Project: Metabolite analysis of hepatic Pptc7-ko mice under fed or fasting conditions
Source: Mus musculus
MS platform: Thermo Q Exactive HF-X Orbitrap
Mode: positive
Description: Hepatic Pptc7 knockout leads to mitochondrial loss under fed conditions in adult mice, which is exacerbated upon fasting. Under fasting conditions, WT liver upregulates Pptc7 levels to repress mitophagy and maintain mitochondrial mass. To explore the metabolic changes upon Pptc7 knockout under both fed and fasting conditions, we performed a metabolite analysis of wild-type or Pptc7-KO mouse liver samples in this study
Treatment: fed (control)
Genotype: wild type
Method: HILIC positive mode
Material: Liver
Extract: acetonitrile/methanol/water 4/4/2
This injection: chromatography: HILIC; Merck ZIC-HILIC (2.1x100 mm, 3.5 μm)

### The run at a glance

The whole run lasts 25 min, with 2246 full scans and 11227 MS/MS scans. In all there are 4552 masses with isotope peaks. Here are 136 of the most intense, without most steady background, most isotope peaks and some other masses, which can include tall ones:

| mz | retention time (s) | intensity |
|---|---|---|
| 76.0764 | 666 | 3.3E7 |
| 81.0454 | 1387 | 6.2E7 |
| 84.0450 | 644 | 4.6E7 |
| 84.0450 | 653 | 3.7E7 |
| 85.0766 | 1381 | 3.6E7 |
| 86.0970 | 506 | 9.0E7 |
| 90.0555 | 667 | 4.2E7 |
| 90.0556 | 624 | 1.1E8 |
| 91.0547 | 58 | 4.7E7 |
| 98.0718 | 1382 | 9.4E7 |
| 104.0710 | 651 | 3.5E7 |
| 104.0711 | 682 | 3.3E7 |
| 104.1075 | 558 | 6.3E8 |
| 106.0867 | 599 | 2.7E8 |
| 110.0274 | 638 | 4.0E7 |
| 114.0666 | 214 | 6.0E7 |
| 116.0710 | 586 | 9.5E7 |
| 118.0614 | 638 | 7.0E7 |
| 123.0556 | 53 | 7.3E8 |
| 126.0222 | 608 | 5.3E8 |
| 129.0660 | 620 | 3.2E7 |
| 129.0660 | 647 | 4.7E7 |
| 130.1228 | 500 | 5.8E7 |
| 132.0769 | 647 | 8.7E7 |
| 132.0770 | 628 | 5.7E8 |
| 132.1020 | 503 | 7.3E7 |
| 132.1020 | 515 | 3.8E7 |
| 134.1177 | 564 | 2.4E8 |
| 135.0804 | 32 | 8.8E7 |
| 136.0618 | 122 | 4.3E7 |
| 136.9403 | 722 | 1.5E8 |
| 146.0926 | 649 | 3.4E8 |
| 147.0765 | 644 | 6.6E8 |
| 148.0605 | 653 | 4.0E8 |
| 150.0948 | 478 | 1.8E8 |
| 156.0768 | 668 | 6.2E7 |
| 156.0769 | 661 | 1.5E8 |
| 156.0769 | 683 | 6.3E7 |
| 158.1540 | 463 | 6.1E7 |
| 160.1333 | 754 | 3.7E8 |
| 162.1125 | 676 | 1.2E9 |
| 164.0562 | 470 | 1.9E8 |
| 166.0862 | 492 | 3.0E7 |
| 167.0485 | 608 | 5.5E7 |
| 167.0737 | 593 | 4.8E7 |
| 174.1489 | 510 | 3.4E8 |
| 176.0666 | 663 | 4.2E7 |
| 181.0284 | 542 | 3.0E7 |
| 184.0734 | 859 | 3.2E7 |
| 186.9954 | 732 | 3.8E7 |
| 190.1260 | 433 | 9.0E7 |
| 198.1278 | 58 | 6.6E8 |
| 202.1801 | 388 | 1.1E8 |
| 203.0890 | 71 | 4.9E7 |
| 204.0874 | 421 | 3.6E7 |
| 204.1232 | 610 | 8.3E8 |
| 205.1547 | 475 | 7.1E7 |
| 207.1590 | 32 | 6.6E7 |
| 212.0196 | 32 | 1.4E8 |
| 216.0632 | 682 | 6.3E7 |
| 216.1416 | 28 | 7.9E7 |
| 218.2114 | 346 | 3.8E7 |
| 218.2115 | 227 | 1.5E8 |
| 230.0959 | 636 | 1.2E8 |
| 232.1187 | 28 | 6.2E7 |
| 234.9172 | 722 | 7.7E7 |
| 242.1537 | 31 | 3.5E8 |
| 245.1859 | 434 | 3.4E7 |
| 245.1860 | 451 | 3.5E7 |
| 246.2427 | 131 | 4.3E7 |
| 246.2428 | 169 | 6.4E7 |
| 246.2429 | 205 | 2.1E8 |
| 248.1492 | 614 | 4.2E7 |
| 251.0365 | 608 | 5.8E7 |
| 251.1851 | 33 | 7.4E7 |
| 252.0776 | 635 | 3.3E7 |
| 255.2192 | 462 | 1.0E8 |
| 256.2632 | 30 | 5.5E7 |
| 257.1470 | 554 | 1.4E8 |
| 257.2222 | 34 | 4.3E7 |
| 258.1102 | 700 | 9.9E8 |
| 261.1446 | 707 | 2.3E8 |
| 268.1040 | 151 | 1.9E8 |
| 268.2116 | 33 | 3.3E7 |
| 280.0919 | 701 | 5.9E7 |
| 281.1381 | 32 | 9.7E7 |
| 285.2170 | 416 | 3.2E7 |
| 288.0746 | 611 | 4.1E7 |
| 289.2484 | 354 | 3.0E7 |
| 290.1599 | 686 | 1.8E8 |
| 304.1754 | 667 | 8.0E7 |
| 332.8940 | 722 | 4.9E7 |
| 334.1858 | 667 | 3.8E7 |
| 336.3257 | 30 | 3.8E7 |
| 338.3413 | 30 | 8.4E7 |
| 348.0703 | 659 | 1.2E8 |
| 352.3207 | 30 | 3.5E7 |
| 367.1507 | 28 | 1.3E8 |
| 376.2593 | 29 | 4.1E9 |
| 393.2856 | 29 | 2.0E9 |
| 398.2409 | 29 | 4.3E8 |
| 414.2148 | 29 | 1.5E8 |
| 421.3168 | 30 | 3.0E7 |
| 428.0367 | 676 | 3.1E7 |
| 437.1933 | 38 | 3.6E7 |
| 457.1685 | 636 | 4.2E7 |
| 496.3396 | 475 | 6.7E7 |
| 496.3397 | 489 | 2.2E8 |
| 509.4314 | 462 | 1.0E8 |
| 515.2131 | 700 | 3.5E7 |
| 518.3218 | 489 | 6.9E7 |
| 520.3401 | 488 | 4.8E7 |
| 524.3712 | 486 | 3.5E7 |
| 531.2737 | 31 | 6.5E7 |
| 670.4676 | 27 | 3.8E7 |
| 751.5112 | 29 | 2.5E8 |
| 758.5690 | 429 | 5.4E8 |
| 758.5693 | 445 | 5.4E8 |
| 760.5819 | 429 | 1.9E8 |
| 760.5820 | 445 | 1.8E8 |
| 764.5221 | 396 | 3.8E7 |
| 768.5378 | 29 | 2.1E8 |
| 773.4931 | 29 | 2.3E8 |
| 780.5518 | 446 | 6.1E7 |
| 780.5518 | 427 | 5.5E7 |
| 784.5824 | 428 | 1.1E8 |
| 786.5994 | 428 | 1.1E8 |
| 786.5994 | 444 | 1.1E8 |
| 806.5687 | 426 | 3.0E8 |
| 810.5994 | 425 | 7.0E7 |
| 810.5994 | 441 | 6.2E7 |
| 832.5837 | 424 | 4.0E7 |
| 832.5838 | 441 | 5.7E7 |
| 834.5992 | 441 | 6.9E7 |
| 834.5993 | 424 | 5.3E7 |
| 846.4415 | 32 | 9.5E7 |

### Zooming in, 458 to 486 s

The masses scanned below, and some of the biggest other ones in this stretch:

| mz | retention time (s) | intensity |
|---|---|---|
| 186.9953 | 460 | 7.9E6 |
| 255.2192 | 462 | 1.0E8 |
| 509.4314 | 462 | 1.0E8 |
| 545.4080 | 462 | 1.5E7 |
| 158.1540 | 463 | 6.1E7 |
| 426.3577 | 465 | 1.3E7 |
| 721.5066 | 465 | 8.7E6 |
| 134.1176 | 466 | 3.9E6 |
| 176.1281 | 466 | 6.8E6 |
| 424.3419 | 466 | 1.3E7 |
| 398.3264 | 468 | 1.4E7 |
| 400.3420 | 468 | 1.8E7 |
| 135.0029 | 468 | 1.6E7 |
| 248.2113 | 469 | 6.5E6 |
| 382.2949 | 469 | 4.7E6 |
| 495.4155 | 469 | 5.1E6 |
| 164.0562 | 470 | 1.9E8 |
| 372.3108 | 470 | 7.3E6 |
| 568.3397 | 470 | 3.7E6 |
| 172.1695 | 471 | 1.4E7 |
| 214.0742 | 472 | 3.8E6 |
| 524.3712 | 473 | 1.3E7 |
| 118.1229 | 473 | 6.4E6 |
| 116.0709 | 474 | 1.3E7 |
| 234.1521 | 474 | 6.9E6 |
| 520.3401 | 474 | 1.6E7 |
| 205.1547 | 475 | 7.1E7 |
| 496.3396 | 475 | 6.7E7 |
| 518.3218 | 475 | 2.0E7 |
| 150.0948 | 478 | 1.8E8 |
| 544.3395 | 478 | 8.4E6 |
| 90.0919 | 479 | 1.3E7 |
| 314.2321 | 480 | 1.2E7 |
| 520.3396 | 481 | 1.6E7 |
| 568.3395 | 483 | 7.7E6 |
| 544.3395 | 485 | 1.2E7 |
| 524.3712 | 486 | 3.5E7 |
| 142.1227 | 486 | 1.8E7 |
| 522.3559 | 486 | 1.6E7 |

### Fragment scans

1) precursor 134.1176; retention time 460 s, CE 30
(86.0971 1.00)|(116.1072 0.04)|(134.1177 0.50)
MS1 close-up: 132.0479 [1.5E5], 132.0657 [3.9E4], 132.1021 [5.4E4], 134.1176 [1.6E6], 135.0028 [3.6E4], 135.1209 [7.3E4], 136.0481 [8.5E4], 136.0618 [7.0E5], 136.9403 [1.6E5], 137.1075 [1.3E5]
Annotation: Composition C6H16NO2+; not identified further. Class: Organonitrogen compounds.
Peaks: 134.1177 = precursor; 116.1072 = C6H14NO+ loss of H2O; 86.0971 = C5H12N+ loss of CH4O2

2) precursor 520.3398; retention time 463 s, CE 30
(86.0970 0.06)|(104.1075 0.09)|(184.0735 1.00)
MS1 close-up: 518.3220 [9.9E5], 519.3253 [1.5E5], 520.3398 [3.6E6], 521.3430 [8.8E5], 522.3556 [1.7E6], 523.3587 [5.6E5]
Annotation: LPC 18:2, C26H50NO7P, [M+H]+; lysophosphatidylcholine by its class-specific fragments.
Peaks: 184.0735 = C5H15NO4P+; 104.1075 = C5H14NO+; 86.0970 = C5H12N+

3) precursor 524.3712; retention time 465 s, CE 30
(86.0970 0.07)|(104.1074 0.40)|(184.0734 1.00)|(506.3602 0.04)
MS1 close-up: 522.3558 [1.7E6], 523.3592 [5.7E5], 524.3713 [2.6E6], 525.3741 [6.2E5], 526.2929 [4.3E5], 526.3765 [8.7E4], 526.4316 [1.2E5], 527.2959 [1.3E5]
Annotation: Fragments are those of a lysophosphatidylcholine. Mass fits LPC 18:0, C26H54NO7P, as [M+H]+. The spectrum gives chain length, not branching or attachment site.
Peaks: 184.0734 = C5H15NO4P+; 104.1074 = C5H14NO+; 86.0970 = C5H12N+

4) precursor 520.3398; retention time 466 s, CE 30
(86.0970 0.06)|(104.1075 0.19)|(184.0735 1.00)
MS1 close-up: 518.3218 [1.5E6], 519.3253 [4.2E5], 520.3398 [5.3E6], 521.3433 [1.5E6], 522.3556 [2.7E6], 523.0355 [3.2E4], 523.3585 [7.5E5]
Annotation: Fragments are those of a lysophosphatidylcholine. Mass fits LPC 18:2, C26H50NO7P, as [M+H]+.
Peaks: 184.0735 = C5H15NO4P+; 104.1075 = C5H14NO+; 86.0970 = C5H12N+

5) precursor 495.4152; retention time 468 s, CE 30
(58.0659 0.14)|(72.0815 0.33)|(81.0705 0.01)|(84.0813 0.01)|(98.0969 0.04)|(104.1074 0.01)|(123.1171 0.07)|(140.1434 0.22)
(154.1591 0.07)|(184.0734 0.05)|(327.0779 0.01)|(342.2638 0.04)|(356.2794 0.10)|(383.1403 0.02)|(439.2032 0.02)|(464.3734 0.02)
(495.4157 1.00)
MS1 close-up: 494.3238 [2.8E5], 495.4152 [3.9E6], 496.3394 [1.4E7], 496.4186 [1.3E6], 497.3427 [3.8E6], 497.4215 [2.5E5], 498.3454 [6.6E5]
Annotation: C29H55N2O4+; most likely C29H54N2O4 as [M+H]+. No structure assigned. Class: Fatty Acyls.
Peaks: 495.4157 = precursor; 464.3734 = C28H50NO4+ loss of CH5N; 356.2794 = C20H38NO4+; 342.2638 = C19H36NO4+; 154.1591 = C10H20N+; 140.1434 = C9H18N+; 123.1171 = C9H15+; 98.0969 = C6H12N+; 84.0813 = C5H10N+; 81.0705 = C6H9+; 72.0815 = C4H10N+; 58.0659 = C3H8N+
Structure candidates for C29H54N2O4 [M+H]+, most likely first: CN1C(C)(C)CC(OC(=O)CCCCCCCCC(=O)OC2CC(C)(C)NC(C)(C)C2)CC1(C)C (in silico), p=0.12; CC1CC(OC(=O)CCCCCCCCC(=O)OC2CC(C)(C)N(C)C(C)(C)C2)CC(C)(C)N1C, p=0.07; CC1(C)CC(COC(=O)CCCCCCCCC(=O)OC2CC(C)(C)NC(C)(C)C2)CC(C)(C)N1, p=0.04; other, p=0.77

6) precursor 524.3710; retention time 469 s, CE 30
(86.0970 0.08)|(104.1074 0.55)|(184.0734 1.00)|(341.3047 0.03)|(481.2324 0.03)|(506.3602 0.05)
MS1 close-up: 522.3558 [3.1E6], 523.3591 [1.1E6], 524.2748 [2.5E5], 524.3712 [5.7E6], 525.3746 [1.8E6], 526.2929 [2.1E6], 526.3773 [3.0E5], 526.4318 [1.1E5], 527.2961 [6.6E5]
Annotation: LPC 18:0, C26H54NO7P, [M+H]+; lysophosphatidylcholine by its class-specific fragments.
Peaks: 506.3602 = C26H53NO6P+ loss of H2O; 184.0734 = C5H15NO4P+; 104.1074 = C5H14NO+; 86.0970 = C5H12N+

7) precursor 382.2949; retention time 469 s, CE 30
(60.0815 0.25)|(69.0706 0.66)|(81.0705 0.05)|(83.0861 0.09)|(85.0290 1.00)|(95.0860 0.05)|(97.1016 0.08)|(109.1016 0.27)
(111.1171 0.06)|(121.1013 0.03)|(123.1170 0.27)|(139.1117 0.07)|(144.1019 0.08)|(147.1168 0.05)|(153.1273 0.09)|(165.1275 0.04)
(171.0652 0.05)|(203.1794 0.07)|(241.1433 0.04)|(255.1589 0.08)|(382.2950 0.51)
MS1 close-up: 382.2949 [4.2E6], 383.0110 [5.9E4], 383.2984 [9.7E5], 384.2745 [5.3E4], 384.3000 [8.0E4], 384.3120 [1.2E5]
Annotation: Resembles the [M+H]+ spectrum of CAR 18:2 (m/z 424.3421); the precursor differs by -C3H6. Ion C22H40NO4+, neutral C22H39NO4. Likely change: C3H6 fewer (shorter chain). The link is tentative.
Peaks: 382.2950 = precursor; 203.1794 = C15H23+; 147.1168 = C11H15+; 144.1019 = C7H14NO2+; 123.1170 = C9H15+; 121.1013 = C9H13+; 111.1171 = C8H15+; 109.1016 = C8H13+; 97.1016 = C7H13+; 95.0860 = C7H11+; 85.0290 = C4H5O2+; 83.0861 = C6H11+; 81.0705 = C6H9+; 69.0706 = C5H9+; 60.0815 = C3H10N+

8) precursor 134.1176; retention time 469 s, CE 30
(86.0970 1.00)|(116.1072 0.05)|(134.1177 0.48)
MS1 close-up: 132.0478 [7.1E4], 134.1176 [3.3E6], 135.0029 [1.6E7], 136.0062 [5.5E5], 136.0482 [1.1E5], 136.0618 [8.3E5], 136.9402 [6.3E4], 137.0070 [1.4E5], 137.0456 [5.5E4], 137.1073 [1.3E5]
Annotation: Composition C6H16NO2+; not identified further.
Peaks: 134.1177 = precursor; 116.1072 = C6H14NO+ loss of H2O; 86.0970 = C5H12N+ loss of CH4O2

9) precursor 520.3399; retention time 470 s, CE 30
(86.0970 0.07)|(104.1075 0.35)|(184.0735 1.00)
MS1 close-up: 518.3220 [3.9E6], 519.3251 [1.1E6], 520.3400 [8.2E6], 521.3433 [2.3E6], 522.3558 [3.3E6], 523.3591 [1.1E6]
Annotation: [M+H]+ of LPC 18:2, C26H50NO7P (rule-based lipid annotation).
Peaks: 184.0735 = C5H15NO4P+; 104.1075 = C5H14NO+; 86.0970 = C5H12N+

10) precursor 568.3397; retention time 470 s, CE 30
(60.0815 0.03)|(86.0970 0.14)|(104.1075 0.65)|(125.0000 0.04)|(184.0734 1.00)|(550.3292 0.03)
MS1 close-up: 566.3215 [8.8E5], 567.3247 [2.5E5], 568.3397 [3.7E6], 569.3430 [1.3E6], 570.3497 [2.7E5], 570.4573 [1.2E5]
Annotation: Fragments are those of a lysophosphatidylcholine. Mass fits LPC 22:6, C30H50NO7P, as [M+H]+. The chain is known only by its carbons and double bonds.
Peaks: 184.0734 = C5H15NO4P+; 104.1075 = C5H14NO+; 86.0970 = C5H12N+

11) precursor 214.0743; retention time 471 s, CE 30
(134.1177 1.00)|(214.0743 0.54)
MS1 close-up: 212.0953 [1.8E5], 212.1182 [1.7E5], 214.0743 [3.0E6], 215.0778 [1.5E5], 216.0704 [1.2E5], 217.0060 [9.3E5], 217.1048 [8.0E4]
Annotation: Composition C6H16NO5S+; not identified further. Class: Organic sulfuric acids and derivatives.
Peaks: 214.0743 = precursor; 134.1177 = C6H16NO2+ loss of SO3

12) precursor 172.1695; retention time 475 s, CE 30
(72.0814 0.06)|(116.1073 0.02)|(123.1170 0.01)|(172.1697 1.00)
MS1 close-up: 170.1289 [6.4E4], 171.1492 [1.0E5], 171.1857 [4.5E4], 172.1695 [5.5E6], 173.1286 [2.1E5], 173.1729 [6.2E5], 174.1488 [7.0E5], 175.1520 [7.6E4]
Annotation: Tentatively 1,2,2,6,6-Pentamethylpiperidin-4-ol, CN1C(C)(C)CC(O)CC1(C)C (C10H21NO, [M+H]+).
Peaks: 172.1697 = precursor; 123.1170 = C9H15+; 116.1073 = C6H14NO+ loss of C4H8; 72.0814 = C4H10N+
Structure candidates for C10H21NO [M+H]+, most likely first: 1,2,2,6,6-Pentamethylpiperidin-4-ol, CN1C(C)(C)CC(O)CC1(C)C, p=0.53; other, p=0.47

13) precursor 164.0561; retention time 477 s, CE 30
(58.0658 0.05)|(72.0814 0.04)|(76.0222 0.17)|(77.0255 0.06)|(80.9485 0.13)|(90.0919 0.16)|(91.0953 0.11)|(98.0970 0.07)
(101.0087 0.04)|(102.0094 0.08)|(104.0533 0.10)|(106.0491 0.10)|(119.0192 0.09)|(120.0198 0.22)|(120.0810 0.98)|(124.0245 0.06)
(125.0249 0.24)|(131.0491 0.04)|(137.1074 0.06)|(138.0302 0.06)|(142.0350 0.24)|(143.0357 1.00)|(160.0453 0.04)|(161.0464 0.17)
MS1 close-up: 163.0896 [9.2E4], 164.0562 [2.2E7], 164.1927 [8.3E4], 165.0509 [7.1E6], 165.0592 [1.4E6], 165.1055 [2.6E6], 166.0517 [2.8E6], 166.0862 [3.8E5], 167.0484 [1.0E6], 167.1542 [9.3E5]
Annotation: Unassigned.

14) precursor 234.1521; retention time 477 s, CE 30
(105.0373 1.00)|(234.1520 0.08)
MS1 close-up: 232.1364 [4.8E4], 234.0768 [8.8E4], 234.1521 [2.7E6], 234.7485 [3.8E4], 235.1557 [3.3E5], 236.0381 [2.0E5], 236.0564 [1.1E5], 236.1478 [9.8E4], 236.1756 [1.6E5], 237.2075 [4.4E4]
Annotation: Ion formula probably C11H24NO2S+.
Peaks: 234.1520 = precursor; 105.0373 = C4H9OS+

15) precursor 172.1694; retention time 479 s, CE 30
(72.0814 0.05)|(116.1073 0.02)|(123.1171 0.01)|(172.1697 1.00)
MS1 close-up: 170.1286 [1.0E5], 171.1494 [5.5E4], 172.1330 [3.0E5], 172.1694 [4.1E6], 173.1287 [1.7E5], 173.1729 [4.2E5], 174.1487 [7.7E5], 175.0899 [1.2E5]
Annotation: Tentatively 1,2,2,6,6-Pentamethylpiperidin-4-ol, CN1C(C)(C)CC(O)CC1(C)C (C10H21NO, [M+H]+).
Peaks: 172.1697 = precursor; 123.1171 = C9H15+; 116.1073 = C6H14NO+ loss of C4H8; 72.0814 = C4H10N+
Structure candidates for C10H21NO [M+H]+, most likely first: 1,2,2,6,6-Pentamethylpiperidin-4-ol, CN1C(C)(C)CC(O)CC1(C)C, p=0.53; other, p=0.47

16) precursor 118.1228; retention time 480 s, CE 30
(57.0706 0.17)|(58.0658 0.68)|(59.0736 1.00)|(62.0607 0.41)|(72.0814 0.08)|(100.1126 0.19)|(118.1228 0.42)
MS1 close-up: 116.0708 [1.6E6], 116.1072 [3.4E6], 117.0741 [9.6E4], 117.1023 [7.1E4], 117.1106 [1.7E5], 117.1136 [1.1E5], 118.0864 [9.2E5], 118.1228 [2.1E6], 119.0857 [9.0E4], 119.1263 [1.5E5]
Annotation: [M+H]+ of C6H15NO; a weak lead is N,N-Diethylethanolamine, CCN(CC)CCO or something close to it. Class: Organonitrogen compounds.
Peaks: 118.1228 = precursor; 100.1126 = C6H14N+ loss of H2O; 72.0814 = C4H10N+ loss of C2H6O; 62.0607 = C2H8NO+ loss of C4H8; 58.0658 = C3H8N+ loss of C3H8O; 57.0706 = C4H9+ loss of C2H7NO
Structure candidates for C6H15NO [M+H]+, most likely first: N,N-Diethylethanolamine, CCN(CC)CCO, p=0.50; other, p=0.50

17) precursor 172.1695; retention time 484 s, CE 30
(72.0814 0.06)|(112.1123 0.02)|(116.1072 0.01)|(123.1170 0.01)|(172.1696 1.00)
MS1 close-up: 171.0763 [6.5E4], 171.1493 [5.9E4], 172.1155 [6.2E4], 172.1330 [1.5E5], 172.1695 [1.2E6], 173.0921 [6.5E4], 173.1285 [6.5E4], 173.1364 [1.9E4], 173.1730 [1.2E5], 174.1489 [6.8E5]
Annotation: C10H22NO+; most likely C10H21NO as [M+H]+. No structure assigned.
Peaks: 172.1696 = precursor; 123.1170 = C9H15+; 116.1072 = C6H14NO+ loss of C4H8; 112.1123 = C7H14N+ loss of C3H8O; 72.0814 = C4H10N+
Structure candidates for C10H21NO [M+H]+, most likely first: 1,2,2,6,6-Pentamethylpiperidin-4-ol, CN1C(C)(C)CC(O)CC1(C)C, p=0.40; other, p=0.60

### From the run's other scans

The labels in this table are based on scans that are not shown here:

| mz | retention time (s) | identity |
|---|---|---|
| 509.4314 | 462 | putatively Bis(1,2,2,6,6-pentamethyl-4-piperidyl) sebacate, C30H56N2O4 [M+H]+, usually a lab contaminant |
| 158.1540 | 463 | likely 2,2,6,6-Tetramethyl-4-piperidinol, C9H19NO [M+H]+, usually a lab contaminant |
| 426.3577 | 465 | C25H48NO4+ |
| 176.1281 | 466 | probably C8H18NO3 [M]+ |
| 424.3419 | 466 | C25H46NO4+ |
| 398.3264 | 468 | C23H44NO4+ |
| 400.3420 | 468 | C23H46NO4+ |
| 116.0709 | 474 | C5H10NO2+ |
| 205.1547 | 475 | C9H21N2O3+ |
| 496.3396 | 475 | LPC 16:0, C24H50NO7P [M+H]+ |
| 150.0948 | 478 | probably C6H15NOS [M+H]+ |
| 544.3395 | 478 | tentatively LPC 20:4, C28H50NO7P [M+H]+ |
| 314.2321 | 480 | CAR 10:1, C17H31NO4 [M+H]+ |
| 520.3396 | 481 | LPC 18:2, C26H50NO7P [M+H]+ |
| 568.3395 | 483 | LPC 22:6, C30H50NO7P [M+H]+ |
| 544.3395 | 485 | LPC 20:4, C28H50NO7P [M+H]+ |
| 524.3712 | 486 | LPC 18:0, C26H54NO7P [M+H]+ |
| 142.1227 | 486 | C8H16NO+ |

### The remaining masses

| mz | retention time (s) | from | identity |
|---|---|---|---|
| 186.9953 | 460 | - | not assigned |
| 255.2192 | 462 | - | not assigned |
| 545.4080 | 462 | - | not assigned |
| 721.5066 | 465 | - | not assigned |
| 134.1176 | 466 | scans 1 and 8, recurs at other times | C6H16NO2+ (perhaps background, or a peak's tail) |
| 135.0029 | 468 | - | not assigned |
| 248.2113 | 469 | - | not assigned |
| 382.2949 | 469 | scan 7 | probably C22H39NO4 [M+H]+ |
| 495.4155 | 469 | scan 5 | probably C29H54N2O4 [M+H]+ |
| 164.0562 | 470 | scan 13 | not assigned |
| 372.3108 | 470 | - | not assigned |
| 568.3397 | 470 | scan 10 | LPC 22:6, C30H50NO7P [M+H]+ |
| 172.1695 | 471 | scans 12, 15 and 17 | tentatively 1,2,2,6,6-Pentamethylpiperidin-4-ol, C10H21NO [M+H]+, usually a lab contaminant |
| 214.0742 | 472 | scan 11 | C6H16NO5S+ |
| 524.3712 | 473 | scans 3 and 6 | LPC 18:0, C26H54NO7P [M+H]+ |
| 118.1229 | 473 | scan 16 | tentatively N,N-Diethylethanolamine or an isomer, C6H15NO [M+H]+, usually a lab contaminant |
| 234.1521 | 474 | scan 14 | tentatively C11H24NO2S+ |
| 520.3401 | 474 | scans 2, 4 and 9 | LPC 18:2, C26H50NO7P [M+H]+ |
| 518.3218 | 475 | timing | probably [M+Na]+ of the molecule that gives 496.3396 (LPC 16:0) |
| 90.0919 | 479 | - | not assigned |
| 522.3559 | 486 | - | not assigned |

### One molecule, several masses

- At 475 s, 2 masses probably come from one molecule, LPC 16:0 (C24H50NO7P): 496.3396 [M+H]+ and 518.3218 [M+Na]+.